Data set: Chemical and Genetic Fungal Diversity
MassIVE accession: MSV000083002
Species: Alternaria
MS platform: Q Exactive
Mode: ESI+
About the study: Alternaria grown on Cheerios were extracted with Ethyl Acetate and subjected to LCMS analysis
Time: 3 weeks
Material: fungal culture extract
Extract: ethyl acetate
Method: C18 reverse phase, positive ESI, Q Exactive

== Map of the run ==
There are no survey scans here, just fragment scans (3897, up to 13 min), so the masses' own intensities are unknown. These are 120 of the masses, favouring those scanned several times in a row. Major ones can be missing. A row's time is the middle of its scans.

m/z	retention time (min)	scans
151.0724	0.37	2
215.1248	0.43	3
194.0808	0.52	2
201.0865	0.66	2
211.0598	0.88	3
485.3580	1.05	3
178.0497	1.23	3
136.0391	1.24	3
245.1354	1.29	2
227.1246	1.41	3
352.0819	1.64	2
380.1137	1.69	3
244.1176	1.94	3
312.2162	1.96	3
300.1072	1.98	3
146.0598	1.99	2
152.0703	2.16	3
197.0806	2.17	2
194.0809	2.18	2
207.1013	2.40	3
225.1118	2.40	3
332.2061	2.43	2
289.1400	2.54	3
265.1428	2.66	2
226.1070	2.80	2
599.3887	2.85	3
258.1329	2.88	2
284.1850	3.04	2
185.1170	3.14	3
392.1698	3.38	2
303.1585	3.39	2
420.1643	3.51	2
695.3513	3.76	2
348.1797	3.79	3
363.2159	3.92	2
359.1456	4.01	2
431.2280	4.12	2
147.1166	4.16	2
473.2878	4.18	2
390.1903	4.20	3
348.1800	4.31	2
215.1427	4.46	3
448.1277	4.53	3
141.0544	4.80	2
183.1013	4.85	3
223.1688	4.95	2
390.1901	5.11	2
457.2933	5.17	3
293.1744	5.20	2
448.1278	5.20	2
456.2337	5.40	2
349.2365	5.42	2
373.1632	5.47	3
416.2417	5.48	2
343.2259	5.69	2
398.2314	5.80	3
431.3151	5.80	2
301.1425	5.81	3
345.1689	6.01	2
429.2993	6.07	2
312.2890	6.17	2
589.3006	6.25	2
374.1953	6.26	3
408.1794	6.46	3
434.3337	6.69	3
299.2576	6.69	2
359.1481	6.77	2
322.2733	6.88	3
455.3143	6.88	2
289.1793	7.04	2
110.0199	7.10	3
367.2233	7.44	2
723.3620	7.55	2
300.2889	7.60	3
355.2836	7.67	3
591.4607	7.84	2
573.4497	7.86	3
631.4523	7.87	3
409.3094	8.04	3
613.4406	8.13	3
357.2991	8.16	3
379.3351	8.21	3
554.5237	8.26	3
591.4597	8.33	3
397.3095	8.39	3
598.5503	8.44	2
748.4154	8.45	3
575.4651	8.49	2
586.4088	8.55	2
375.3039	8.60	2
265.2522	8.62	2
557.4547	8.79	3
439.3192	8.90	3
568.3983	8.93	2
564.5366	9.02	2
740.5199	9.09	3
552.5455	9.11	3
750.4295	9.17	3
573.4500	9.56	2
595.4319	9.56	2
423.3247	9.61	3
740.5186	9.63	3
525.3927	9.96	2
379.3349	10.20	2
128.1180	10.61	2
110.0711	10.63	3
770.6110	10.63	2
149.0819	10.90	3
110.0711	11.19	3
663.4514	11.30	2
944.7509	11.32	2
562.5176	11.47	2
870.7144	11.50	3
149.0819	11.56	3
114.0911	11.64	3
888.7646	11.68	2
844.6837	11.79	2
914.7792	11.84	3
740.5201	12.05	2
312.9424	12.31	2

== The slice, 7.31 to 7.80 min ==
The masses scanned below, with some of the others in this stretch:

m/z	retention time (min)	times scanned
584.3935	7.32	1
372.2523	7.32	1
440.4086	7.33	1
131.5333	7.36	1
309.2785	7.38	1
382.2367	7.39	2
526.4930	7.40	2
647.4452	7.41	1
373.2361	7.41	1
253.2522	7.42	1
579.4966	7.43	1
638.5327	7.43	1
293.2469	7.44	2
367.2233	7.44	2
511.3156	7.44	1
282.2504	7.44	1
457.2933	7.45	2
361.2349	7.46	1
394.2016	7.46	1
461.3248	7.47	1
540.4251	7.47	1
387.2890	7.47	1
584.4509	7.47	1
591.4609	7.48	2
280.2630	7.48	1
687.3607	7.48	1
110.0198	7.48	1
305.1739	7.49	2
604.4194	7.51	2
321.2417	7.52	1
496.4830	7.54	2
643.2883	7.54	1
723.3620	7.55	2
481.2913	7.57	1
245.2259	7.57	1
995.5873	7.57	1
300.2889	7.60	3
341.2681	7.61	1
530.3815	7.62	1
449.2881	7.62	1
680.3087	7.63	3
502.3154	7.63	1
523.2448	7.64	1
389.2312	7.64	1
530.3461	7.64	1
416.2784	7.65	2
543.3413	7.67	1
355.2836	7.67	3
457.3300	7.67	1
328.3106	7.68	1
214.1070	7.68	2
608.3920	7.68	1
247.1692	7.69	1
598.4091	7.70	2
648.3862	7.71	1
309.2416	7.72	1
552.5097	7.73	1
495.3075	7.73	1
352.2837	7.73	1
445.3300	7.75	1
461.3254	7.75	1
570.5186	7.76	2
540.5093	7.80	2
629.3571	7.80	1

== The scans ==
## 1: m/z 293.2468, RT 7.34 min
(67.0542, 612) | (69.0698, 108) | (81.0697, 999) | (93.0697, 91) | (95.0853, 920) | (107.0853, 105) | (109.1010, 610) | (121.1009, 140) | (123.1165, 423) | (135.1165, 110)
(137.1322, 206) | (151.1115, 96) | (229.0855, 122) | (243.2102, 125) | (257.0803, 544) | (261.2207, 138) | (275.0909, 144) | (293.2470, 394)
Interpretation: A weak lead: FA 18:3 methyl ester, C19H32O2, [M+H]+.
Fragment ions: 293.2470 = C19H33O2+ (precursor) | 261.2207 = C18H29O+ (loss of CH4O) | 243.2102 = C18H27+ | 151.1115 = C10H15O+ | 137.1322 = C10H17+ | 135.1165 = C10H15+ | 123.1165 = C9H15+ | 109.1010 = C8H13+ | 107.0853 = C8H11+ | 95.0853 = C7H11+ | 93.0697 = C7H9+ | 81.0697 = C6H9+ | 69.0698 = C5H9+ | 67.0542 = C5H7+

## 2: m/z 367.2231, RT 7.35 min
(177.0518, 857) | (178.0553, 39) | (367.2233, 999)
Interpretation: Best ion formula, uncertain: C22H32NaO3+. Likely class: Prenol lipids.
Fragment ions: 367.2233 = C22H32NaO3+ (precursor) | 177.0518 = C8H10NaO3+
Ranked candidates for C22H32O3 [M+Na]+: Tricycloalternarene 4a, COC1CCC(=O)C2=C1OC1(C)CC=C(C(C)CCC=C(C)C)C1C2, p=19% | Tricycloalternarene 4b, COC1CCC2=C(CC3C(C(C)CCC=C(C)C)=CCC3(C)O2)C1=O, p=16% | none of these, p=65%

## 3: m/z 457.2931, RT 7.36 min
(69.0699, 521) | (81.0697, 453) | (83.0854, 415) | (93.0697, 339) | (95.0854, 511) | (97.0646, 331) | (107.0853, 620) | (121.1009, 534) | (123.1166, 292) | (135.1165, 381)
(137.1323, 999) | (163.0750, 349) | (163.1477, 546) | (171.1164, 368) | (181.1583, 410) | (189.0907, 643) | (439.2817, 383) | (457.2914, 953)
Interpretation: The ion is C28H41O5+. A better scan would help confirm this.
Fragment ions: 457.2914 = C28H41O5+ (precursor) | 189.0907 = C12H13O2+ | 181.1583 = C12H21O+ | 171.1164 = C13H15+ | 163.1477 = C12H19+ | 163.0750 = C10H11O2+ | 137.1323 = C10H17+ | 135.1165 = C10H15+ | 123.1166 = C9H15+ | 107.0853 = C8H11+ | 97.0646 = C6H9O+ | 95.0854 = C7H11+ | 93.0697 = C7H9+ | 83.0854 = C6H11+ | 81.0697 = C6H9+ | 69.0699 = C5H9+

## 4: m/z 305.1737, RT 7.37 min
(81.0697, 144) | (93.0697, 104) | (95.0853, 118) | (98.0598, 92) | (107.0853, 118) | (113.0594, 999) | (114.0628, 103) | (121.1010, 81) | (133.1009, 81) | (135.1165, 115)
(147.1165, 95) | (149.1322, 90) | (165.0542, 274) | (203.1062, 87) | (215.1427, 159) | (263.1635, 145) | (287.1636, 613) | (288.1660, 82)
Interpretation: Best ion formula, uncertain: C18H25O4+. A better scan would help confirm this.
Fragment ions: 287.1636 = C18H23O3+ (loss of H2O) | 263.1635 = C16H23O3+ (loss of C2H2O) | 215.1427 = C15H19O+ (loss of C3H6O3) | 203.1062 = C13H15O2+ | 165.0542 = C9H9O3+ | 149.1322 = C11H17+ | 135.1165 = C10H15+ | 113.0594 = C6H9O2+ | 107.0853 = C8H11+ | 95.0853 = C7H11+ | 93.0697 = C7H9+ | 81.0697 = C6H9+

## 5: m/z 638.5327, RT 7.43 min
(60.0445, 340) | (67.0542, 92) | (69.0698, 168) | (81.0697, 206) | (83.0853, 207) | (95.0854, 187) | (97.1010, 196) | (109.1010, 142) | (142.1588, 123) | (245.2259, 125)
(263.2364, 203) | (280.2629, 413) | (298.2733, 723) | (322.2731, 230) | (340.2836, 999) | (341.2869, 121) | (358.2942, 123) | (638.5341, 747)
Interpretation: Best ion formula, uncertain: C38H72NO6+. Another ion of the same compound would help confirm this.
Fragment ions: 638.5341 = C38H72NO6+ (precursor) | 358.2942 = C20H40NO4+ | 340.2836 = C20H38NO3+ | 322.2731 = C20H36NO2+ | 298.2733 = C18H36NO2+ | 280.2629 = C18H34NO+ | 263.2364 = C18H31O+ | 245.2259 = C18H29+ | 142.1588 = C9H20N+ | 109.1010 = C8H13+ | 97.1010 = C7H13+ | 95.0854 = C7H11+ | 83.0853 = C6H11+ | 81.0697 = C6H9+ | 69.0698 = C5H9+ | 67.0542 = C5H7+ | 60.0445 = C2H6NO+

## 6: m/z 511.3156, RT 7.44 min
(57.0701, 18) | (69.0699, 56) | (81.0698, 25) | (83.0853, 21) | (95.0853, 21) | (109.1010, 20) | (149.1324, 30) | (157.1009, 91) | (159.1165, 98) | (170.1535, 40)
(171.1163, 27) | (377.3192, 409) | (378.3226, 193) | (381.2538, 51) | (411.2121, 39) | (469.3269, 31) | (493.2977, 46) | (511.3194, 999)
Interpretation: Best ion formula, uncertain: C25H48N2NaO5S+.
Fragment ions: 511.3194 = C25H48N2NaO5S+ (precursor) | 381.2538 = C19H38N2NaO2S+ | 377.3192 = C20H45N2O2S+ | 171.1163 = C13H15+ | 170.1535 = C10H20NO+ | 159.1165 = C12H15+ | 157.1009 = C12H13+ | 149.1324 = C11H17+ | 109.1010 = C8H13+ | 95.0853 = C7H11+ | 83.0853 = C6H11+ | 81.0698 = C6H9+ | 69.0699 = C5H9+ | 57.0701 = C4H9+
Ranked candidates for C25H48N2O5S [M+Na]+: CCCCCCCCCCCCCC(=O)SCCNC(=O)CCNC(=O)C(O)C(C)(C)CO (in silico), p=18% | none of these, p=82%

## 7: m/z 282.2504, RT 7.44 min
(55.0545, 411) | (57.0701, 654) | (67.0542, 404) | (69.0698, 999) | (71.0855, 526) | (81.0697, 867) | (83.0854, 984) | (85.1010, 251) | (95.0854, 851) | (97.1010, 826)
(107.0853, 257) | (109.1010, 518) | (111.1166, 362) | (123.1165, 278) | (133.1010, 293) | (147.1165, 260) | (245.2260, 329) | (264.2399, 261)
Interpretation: Best ion formula, uncertain: C18H33O2+. What was isolated is the M+1 isotope of that ion.

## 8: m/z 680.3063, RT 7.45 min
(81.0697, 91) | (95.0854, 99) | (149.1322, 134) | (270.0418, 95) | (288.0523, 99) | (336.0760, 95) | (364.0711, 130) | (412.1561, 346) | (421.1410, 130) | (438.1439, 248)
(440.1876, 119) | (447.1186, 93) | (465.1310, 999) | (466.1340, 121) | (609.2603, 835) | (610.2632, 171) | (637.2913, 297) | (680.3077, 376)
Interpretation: By mass alone: 149.1322 C11H17+, 95.0854 C7H11+, 81.0697 C6H9+.

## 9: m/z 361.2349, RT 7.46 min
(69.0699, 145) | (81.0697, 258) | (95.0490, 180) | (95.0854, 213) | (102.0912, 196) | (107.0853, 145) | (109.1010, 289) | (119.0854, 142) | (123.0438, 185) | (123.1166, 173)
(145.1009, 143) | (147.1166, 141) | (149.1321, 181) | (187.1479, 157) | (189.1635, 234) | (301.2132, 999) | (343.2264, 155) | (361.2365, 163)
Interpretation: Best ion formula, uncertain: C22H33O4+.
Fragment ions: 361.2365 = C22H33O4+ (precursor) | 343.2264 = C22H31O3+ (loss of H2O) | 189.1635 = C14H21+ | 187.1479 = C14H19+ | 149.1321 = C11H17+ | 145.1009 = C11H13+ | 123.1166 = C9H15+ | 123.0438 = C7H7O2+ | 119.0854 = C9H11+ | 109.1010 = C8H13+ | 107.0853 = C8H11+ | 95.0854 = C7H11+ | 95.0490 = C6H7O+ | 81.0697 = C6H9+ | 69.0699 = C5H9+

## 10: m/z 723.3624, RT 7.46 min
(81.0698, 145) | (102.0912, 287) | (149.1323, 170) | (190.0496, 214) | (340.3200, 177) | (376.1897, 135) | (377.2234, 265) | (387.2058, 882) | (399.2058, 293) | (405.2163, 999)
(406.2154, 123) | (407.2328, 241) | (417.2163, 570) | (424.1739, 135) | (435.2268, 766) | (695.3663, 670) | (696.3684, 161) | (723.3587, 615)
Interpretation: Losses from the precursor: CO to 695.3663. Candidate ion formulas, none certain: C43H51N2O8+ 0.53. If right, neutral C43H50N2O8, [M+H]+. If C43H51N2O8+: peaks explained: 695.3663 C42H51N2O7+, 435.2268 C26H31N2O4+, 424.1739 C24H26NO6+, 417.2163 C26H29N2O3+, 407.2328 C25H31N2O3+, 406.2154 C29H28NO+, 405.2163 C25H29N2O3+, 399.2058 C26H27N2O2+, 387.2058 C25H27N2O2+, 376.1897 C24H26NO3+, 190.0496 C10H8NO3+, 149.1323 C11H17+, 102.0912 C5H12NO+, 81.0698 C6H9+.

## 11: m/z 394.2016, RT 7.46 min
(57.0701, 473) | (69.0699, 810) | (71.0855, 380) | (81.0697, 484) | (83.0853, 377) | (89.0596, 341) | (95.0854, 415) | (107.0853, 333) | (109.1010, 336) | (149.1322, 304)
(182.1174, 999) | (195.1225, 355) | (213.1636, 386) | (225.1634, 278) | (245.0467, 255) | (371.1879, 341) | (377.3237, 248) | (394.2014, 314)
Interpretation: By mass alone: 149.1322 C11H17+, 109.1010 C8H13+, 107.0853 C8H11+, 95.0854 C7H11+, 89.0596 C4H9O2+, 83.0853 C6H11+, 81.0697 C6H9+, 71.0855 C5H11+, 69.0699 C5H9+, 57.0701 C4H9+. Often a marker: 89.0596 (polyethylene glycol unit); isomers are possible.

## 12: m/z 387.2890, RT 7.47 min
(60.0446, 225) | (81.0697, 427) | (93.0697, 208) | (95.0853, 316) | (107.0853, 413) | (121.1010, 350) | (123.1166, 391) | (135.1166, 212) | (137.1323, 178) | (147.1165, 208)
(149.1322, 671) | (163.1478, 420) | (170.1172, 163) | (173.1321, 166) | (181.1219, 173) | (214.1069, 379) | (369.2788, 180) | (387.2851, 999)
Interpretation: Losses from the precursor: H2O to 369.2788. By mass alone: 173.1321 C13H17+, 170.1172 C9H16NO2+, 163.1478 C12H19+, 149.1322 C11H17+, 137.1323 C10H17+, 135.1166 C10H15+, 123.1166 C9H15+, 107.0853 C8H11+, 95.0853 C7H11+, 93.0697 C7H9+, 81.0697 C6H9+, 60.0446 C2H6NO+.

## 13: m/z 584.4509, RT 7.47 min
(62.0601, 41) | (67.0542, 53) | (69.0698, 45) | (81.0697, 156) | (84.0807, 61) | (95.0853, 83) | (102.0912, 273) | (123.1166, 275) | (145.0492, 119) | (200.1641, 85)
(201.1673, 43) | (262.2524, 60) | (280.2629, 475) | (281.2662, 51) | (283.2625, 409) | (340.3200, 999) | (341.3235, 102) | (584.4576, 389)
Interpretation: C33H62NO7+; most likely C33H61NO7 as [M+H]+. No structure assigned.
Fragment ions: 584.4576 = C33H62NO7+ (precursor) | 340.3200 = C21H42NO2+ | 283.2625 = C18H35O2+ | 280.2629 = C18H34NO+ | 262.2524 = C18H32N+ | 200.1641 = C11H22NO2+ | 145.0492 = C6H9O4+ | 123.1166 = C9H15+ | 102.0912 = C5H12NO+ | 95.0853 = C7H11+ | 84.0807 = C5H10N+ | 81.0697 = C6H9+ | 69.0698 = C5H9+ | 67.0542 = C5H7+ | 62.0601 = C2H8NO+
Ranked candidates for C33H61NO7 [M+H]+: CCCCCCCCCCCCCCCC(=O)OCCN1C(C)(C)CC(OC(=O)CCC(=O)OCCO)CC1(C)C (in silico), p=19% | none of these, p=81%

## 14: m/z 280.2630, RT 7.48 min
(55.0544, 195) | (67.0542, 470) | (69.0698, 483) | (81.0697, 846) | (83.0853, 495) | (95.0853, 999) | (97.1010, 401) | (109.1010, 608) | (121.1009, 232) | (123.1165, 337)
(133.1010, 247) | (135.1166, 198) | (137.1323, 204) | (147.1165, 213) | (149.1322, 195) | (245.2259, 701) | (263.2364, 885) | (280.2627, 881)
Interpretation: A weak lead: FA 18:2 amide, C18H33NO, [M+H]+.
Fragment ions: 280.2627 = C18H34NO+ (precursor) | 263.2364 = C18H31O+ (loss of NH3) | 245.2259 = C18H29+ (loss of H2O + NH3) | 149.1322 = C11H17+ | 137.1323 = C10H17+ | 135.1166 = C10H15+ | 123.1165 = C9H15+ | 109.1010 = C8H13+ | 97.1010 = C7H13+ | 95.0853 = C7H11+ | 83.0853 = C6H11+ | 81.0697 = C6H9+ | 69.0698 = C5H9+ | 67.0542 = C5H7+ | 55.0544 = C4H7+

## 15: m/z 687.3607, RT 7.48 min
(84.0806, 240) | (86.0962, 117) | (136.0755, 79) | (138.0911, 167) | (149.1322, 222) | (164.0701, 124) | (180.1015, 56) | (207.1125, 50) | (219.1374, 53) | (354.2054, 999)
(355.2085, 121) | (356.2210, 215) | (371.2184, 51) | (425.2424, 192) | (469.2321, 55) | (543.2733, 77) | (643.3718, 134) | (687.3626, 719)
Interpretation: Losses from the precursor: CO2 to 643.3718. By mass alone: 149.1322 C11H17+, 138.0911 C8H12NO+, 136.0755 C8H10NO+, 86.0962 C5H12N+, 84.0806 C5H10N+. Often a marker: 84.0806 (lysine or pipecolate immonium); isomers are possible.

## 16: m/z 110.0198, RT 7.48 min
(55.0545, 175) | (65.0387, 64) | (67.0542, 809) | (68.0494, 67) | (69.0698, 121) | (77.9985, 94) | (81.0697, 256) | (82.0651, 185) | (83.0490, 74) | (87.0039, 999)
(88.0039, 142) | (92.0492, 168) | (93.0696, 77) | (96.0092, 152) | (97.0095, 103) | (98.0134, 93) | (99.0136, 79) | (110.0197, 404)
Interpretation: Reads as inorganic or metal-containing ion. A better scan would help confirm this.

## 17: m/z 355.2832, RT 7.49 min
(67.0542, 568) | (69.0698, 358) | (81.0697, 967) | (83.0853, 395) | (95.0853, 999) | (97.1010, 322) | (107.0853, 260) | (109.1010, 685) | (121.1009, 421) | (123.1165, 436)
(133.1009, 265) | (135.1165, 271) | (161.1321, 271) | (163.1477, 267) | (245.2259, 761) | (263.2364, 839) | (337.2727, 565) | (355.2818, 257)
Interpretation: C21H39O4+; most likely C21H38O4 as [M+H]+. No structure assigned.
Fragment ions: 355.2818 = C21H39O4+ (precursor) | 337.2727 = C21H37O3+ (loss of H2O) | 263.2364 = C18H31O+ (loss of C3H8O3) | 245.2259 = C18H29+ | 163.1477 = C12H19+ | 161.1321 = C12H17+ | 135.1165 = C10H15+ | 123.1165 = C9H15+ | 109.1010 = C8H13+ | 107.0853 = C8H11+ | 97.1010 = C7H13+ | 95.0853 = C7H11+ | 83.0853 = C6H11+ | 81.0697 = C6H9+ | 69.0698 = C5H9+ | 67.0542 = C5H7+

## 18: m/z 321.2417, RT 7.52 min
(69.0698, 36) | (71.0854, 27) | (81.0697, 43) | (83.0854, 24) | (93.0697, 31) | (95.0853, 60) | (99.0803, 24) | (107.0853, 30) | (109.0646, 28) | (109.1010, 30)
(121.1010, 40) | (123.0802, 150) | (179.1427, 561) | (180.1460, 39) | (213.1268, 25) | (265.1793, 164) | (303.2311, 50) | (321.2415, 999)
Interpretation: A weak lead: FA 20:4;O, C20H32O3, [M+H]+.
Fragment ions: 321.2415 = C20H33O3+ (precursor) | 303.2311 = C20H31O2+ (loss of H2O) | 265.1793 = C16H25O3+ (loss of C4H8) | 179.1427 = C12H19O+ | 123.0802 = C8H11O+ | 109.1010 = C8H13+ | 109.0646 = C7H9O+ | 107.0853 = C8H11+ | 99.0803 = C6H11O+ | 95.0853 = C7H11+ | 93.0697 = C7H9+ | 83.0854 = C6H11+ | 81.0697 = C6H9+ | 71.0854 = C5H11+ | 69.0698 = C5H9+

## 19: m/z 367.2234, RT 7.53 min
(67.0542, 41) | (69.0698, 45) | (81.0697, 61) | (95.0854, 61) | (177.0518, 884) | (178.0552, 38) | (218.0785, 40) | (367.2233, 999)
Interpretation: Best ion formula, uncertain: C22H32NaO3+. Likely class: Prenol lipids.
Fragment ions: 367.2233 = C22H32NaO3+ (precursor) | 177.0518 = C8H10NaO3+ | 95.0854 = C7H11+ | 81.0697 = C6H9+ | 69.0698 = C5H9+ | 67.0542 = C5H7+
Ranked candidates for C22H32O3 [M+Na]+: Tricycloalternarene 4a, COC1CCC(=O)C2=C1OC1(C)CC=C(C(C)CCC=C(C)C)C1C2, p=18% | Tricycloalternarene 4b, COC1CCC2=C(CC3C(C(C)CCC=C(C)C)=CCC3(C)O2)C1=O, p=16% | none of these, p=66%

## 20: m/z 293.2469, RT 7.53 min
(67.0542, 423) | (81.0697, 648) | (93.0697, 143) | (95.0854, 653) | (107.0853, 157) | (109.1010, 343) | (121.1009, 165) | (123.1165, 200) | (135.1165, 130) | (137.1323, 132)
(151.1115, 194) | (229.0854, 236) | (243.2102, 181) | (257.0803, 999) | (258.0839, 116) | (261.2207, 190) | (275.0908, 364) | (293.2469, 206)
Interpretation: The ion is C19H33O2+.
Fragment ions: 293.2469 = C19H33O2+ (precursor) | 261.2207 = C18H29O+ (loss of CH4O) | 243.2102 = C18H27+ | 151.1115 = C10H15O+ | 137.1323 = C10H17+ | 135.1165 = C10H15+ | 123.1165 = C9H15+ | 109.1010 = C8H13+ | 107.0853 = C8H11+ | 95.0854 = C7H11+ | 93.0697 = C7H9+ | 81.0697 = C6H9+ | 67.0542 = C5H7+

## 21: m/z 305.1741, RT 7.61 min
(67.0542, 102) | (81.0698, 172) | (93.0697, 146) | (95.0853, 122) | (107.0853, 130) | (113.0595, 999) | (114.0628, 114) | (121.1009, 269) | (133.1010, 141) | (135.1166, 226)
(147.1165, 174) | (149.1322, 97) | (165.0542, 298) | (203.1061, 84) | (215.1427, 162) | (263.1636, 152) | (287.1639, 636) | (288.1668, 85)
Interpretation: The ion is C18H25O4+. A better scan would help confirm this.
Fragment ions: 287.1639 = C18H23O3+ (loss of H2O) | 263.1636 = C16H23O3+ (loss of C2H2O) | 215.1427 = C15H19O+ (loss of C3H6O3) | 203.1061 = C13H15O2+ | 165.0542 = C9H9O3+ | 149.1322 = C11H17+ | 135.1166 = C10H15+ | 113.0595 = C6H9O2+ | 107.0853 = C8H11+ | 95.0853 = C7H11+ | 93.0697 = C7H9+ | 81.0698 = C6H9+ | 67.0542 = C5H7+

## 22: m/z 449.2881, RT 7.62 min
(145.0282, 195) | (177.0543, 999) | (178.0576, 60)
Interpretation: C26H41O6+; most likely C26H40O6 as [M+H]+. No structure assigned.
Fragment ions: 177.0543 = C10H9O3+ | 145.0282 = C9H5O2+
Ranked candidates for C26H40O6 [M+H]+: 16-feruloyloxypalmitic acid, COc1cc(C=CC(=O)OCCCCCCCCCCCCCCCC(=O)O)ccc1O, p=48% | COC(=O)CCCCCCCCCCCCCCOC(=O)C=Cc1ccc(O)c(OC)c1 (in silico), p=3% | none of these, p=49%

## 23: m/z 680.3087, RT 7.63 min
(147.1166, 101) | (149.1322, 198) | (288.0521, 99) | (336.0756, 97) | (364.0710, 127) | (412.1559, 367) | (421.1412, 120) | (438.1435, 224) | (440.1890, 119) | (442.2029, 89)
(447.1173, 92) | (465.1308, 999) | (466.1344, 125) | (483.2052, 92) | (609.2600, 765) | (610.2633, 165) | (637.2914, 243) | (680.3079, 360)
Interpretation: By mass alone: 149.1322 C11H17+.

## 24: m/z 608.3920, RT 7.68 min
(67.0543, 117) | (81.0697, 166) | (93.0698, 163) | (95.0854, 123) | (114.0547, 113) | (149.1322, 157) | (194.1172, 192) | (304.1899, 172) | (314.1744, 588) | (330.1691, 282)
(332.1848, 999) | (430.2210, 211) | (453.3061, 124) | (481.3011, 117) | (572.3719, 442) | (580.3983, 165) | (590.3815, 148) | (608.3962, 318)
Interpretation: Best ion formula, uncertain: C35H55NNaO6+. Another ion of the same compound would help confirm this.
Fragment ions: 608.3962 = C35H55NNaO6+ (precursor) | 590.3815 = C35H53NNaO5+ (loss of H2O) | 430.2210 = C24H32NO6+ | 332.1848 = C19H26NO4+ | 330.1691 = C19H24NO4+ | 314.1744 = C19H24NO3+ | 304.1899 = C18H26NO3+ | 194.1172 = C11H16NO2+ | 149.1322 = C11H17+ | 114.0547 = C5H8NO2+ | 95.0854 = C7H11+ | 93.0698 = C7H9+ | 81.0697 = C6H9+ | 67.0543 = C5H7+

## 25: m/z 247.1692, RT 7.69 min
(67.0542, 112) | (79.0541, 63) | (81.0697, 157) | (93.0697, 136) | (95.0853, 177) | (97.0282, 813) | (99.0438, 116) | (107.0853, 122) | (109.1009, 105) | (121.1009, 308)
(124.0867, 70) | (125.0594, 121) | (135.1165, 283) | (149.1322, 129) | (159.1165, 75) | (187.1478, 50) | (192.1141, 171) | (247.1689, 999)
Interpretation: The ion is C16H23O2+.
Fragment ions: 247.1689 = C16H23O2+ (precursor) | 192.1141 = C12H16O2+• | 187.1478 = C14H19+ (loss of C2H4O2) | 159.1165 = C12H15+ (loss of C4H8O2) | 149.1322 = C11H17+ (loss of C5H6O2) | 135.1165 = C10H15+ | 125.0594 = C7H9O2+ | 109.1009 = C8H13+ | 107.0853 = C8H11+ | 99.0438 = C5H7O2+ | 97.0282 = C5H5O2+ | 95.0853 = C7H11+ | 93.0697 = C7H9+ | 81.0697 = C6H9+ | 79.0541 = C6H7+ | 67.0542 = C5H7+

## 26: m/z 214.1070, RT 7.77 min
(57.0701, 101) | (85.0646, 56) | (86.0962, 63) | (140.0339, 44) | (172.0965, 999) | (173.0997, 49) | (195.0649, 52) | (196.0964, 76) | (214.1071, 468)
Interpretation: The ion is C10H16NO4+. Possibly formed in the source.
Fragment ions: 214.1071 = C10H16NO4+ (precursor) | 196.0964 = C10H14NO3+ (loss of H2O) | 172.0965 = C8H14NO3+ (loss of C2H2O) | 140.0339 = C6H6NO3+ (loss of C4H10O) | 86.0962 = C5H12N+ | 85.0646 = C5H9O+ | 57.0701 = C4H9+

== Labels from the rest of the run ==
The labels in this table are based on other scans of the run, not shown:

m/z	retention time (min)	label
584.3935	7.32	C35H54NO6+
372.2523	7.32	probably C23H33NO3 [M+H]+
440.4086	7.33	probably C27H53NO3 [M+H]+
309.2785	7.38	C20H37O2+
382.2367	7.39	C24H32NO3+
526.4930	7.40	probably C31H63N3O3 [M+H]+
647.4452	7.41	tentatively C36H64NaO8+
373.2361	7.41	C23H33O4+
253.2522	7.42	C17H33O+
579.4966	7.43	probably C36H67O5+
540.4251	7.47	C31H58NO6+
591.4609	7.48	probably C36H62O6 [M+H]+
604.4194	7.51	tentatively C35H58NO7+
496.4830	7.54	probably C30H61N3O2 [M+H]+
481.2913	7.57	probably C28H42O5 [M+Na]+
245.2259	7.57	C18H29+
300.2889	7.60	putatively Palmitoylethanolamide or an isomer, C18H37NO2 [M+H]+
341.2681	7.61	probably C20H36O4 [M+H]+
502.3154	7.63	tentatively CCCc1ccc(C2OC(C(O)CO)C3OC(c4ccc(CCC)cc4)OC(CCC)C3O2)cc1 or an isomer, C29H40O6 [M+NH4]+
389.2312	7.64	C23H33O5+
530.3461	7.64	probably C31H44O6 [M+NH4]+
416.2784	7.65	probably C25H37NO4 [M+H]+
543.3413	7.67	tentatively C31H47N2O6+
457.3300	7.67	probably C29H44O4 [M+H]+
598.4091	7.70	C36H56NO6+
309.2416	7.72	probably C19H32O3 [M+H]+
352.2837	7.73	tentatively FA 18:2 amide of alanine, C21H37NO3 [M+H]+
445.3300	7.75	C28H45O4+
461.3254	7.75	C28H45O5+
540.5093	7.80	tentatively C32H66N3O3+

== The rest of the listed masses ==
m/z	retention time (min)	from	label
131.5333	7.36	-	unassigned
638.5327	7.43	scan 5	tentatively C38H72NO6+
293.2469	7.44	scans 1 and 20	tentatively FA 18:3 methyl ester, C19H32O2 [M+H]+
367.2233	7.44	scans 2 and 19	tentatively C22H32NaO3+
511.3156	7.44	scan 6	tentatively C25H48N2NaO5S+
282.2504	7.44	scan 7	perhaps an isotope peak of C18H33O2+
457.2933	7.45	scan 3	probably C28H41O5+
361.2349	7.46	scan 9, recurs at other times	tentatively C22H33O4+ (perhaps background, or a peak's tail)
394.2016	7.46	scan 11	unassigned
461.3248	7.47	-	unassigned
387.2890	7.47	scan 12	unassigned
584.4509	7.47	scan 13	probably C33H61NO7 [M+H]+
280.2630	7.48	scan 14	tentatively FA 18:2 amide, C18H33NO [M+H]+
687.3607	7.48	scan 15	unassigned
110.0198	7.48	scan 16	probably an inorganic or metal-containing ion
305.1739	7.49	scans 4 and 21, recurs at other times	tentatively C18H25O4+ (perhaps background, or a peak's tail)
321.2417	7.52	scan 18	tentatively FA 20:4;O, C20H32O3 [M+H]+
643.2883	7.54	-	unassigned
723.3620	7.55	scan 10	unassigned
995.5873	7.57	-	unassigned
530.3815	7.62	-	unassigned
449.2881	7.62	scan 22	probably C26H40O6 [M+H]+
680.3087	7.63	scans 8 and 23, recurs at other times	unassigned (perhaps background, or a peak's tail)
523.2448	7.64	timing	probably [M+K]+ of the molecule that gives 502.3154 (C29H40O6)
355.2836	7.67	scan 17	probably C21H38O4 [M+H]+
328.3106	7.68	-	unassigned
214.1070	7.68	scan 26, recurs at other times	C10H16NO4+ (perhaps background, or a peak's tail)
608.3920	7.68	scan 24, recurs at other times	tentatively C35H55NNaO6+ (perhaps background, or a peak's tail)
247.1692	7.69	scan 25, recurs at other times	C16H23O2+ (perhaps background, or a peak's tail)
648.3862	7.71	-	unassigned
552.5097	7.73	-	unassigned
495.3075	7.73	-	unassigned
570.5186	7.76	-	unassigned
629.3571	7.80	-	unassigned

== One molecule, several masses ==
- At 7.63 min, 2 masses probably come from one molecule, tentatively CCCc1ccc(C2OC(C(O)CO)C3OC(c4ccc(CCC)cc4)OC(CCC)C3O2)cc1 or an isomer (C29H40O6): 502.3154 [M+NH4]+ and 523.2448 [M+K]+.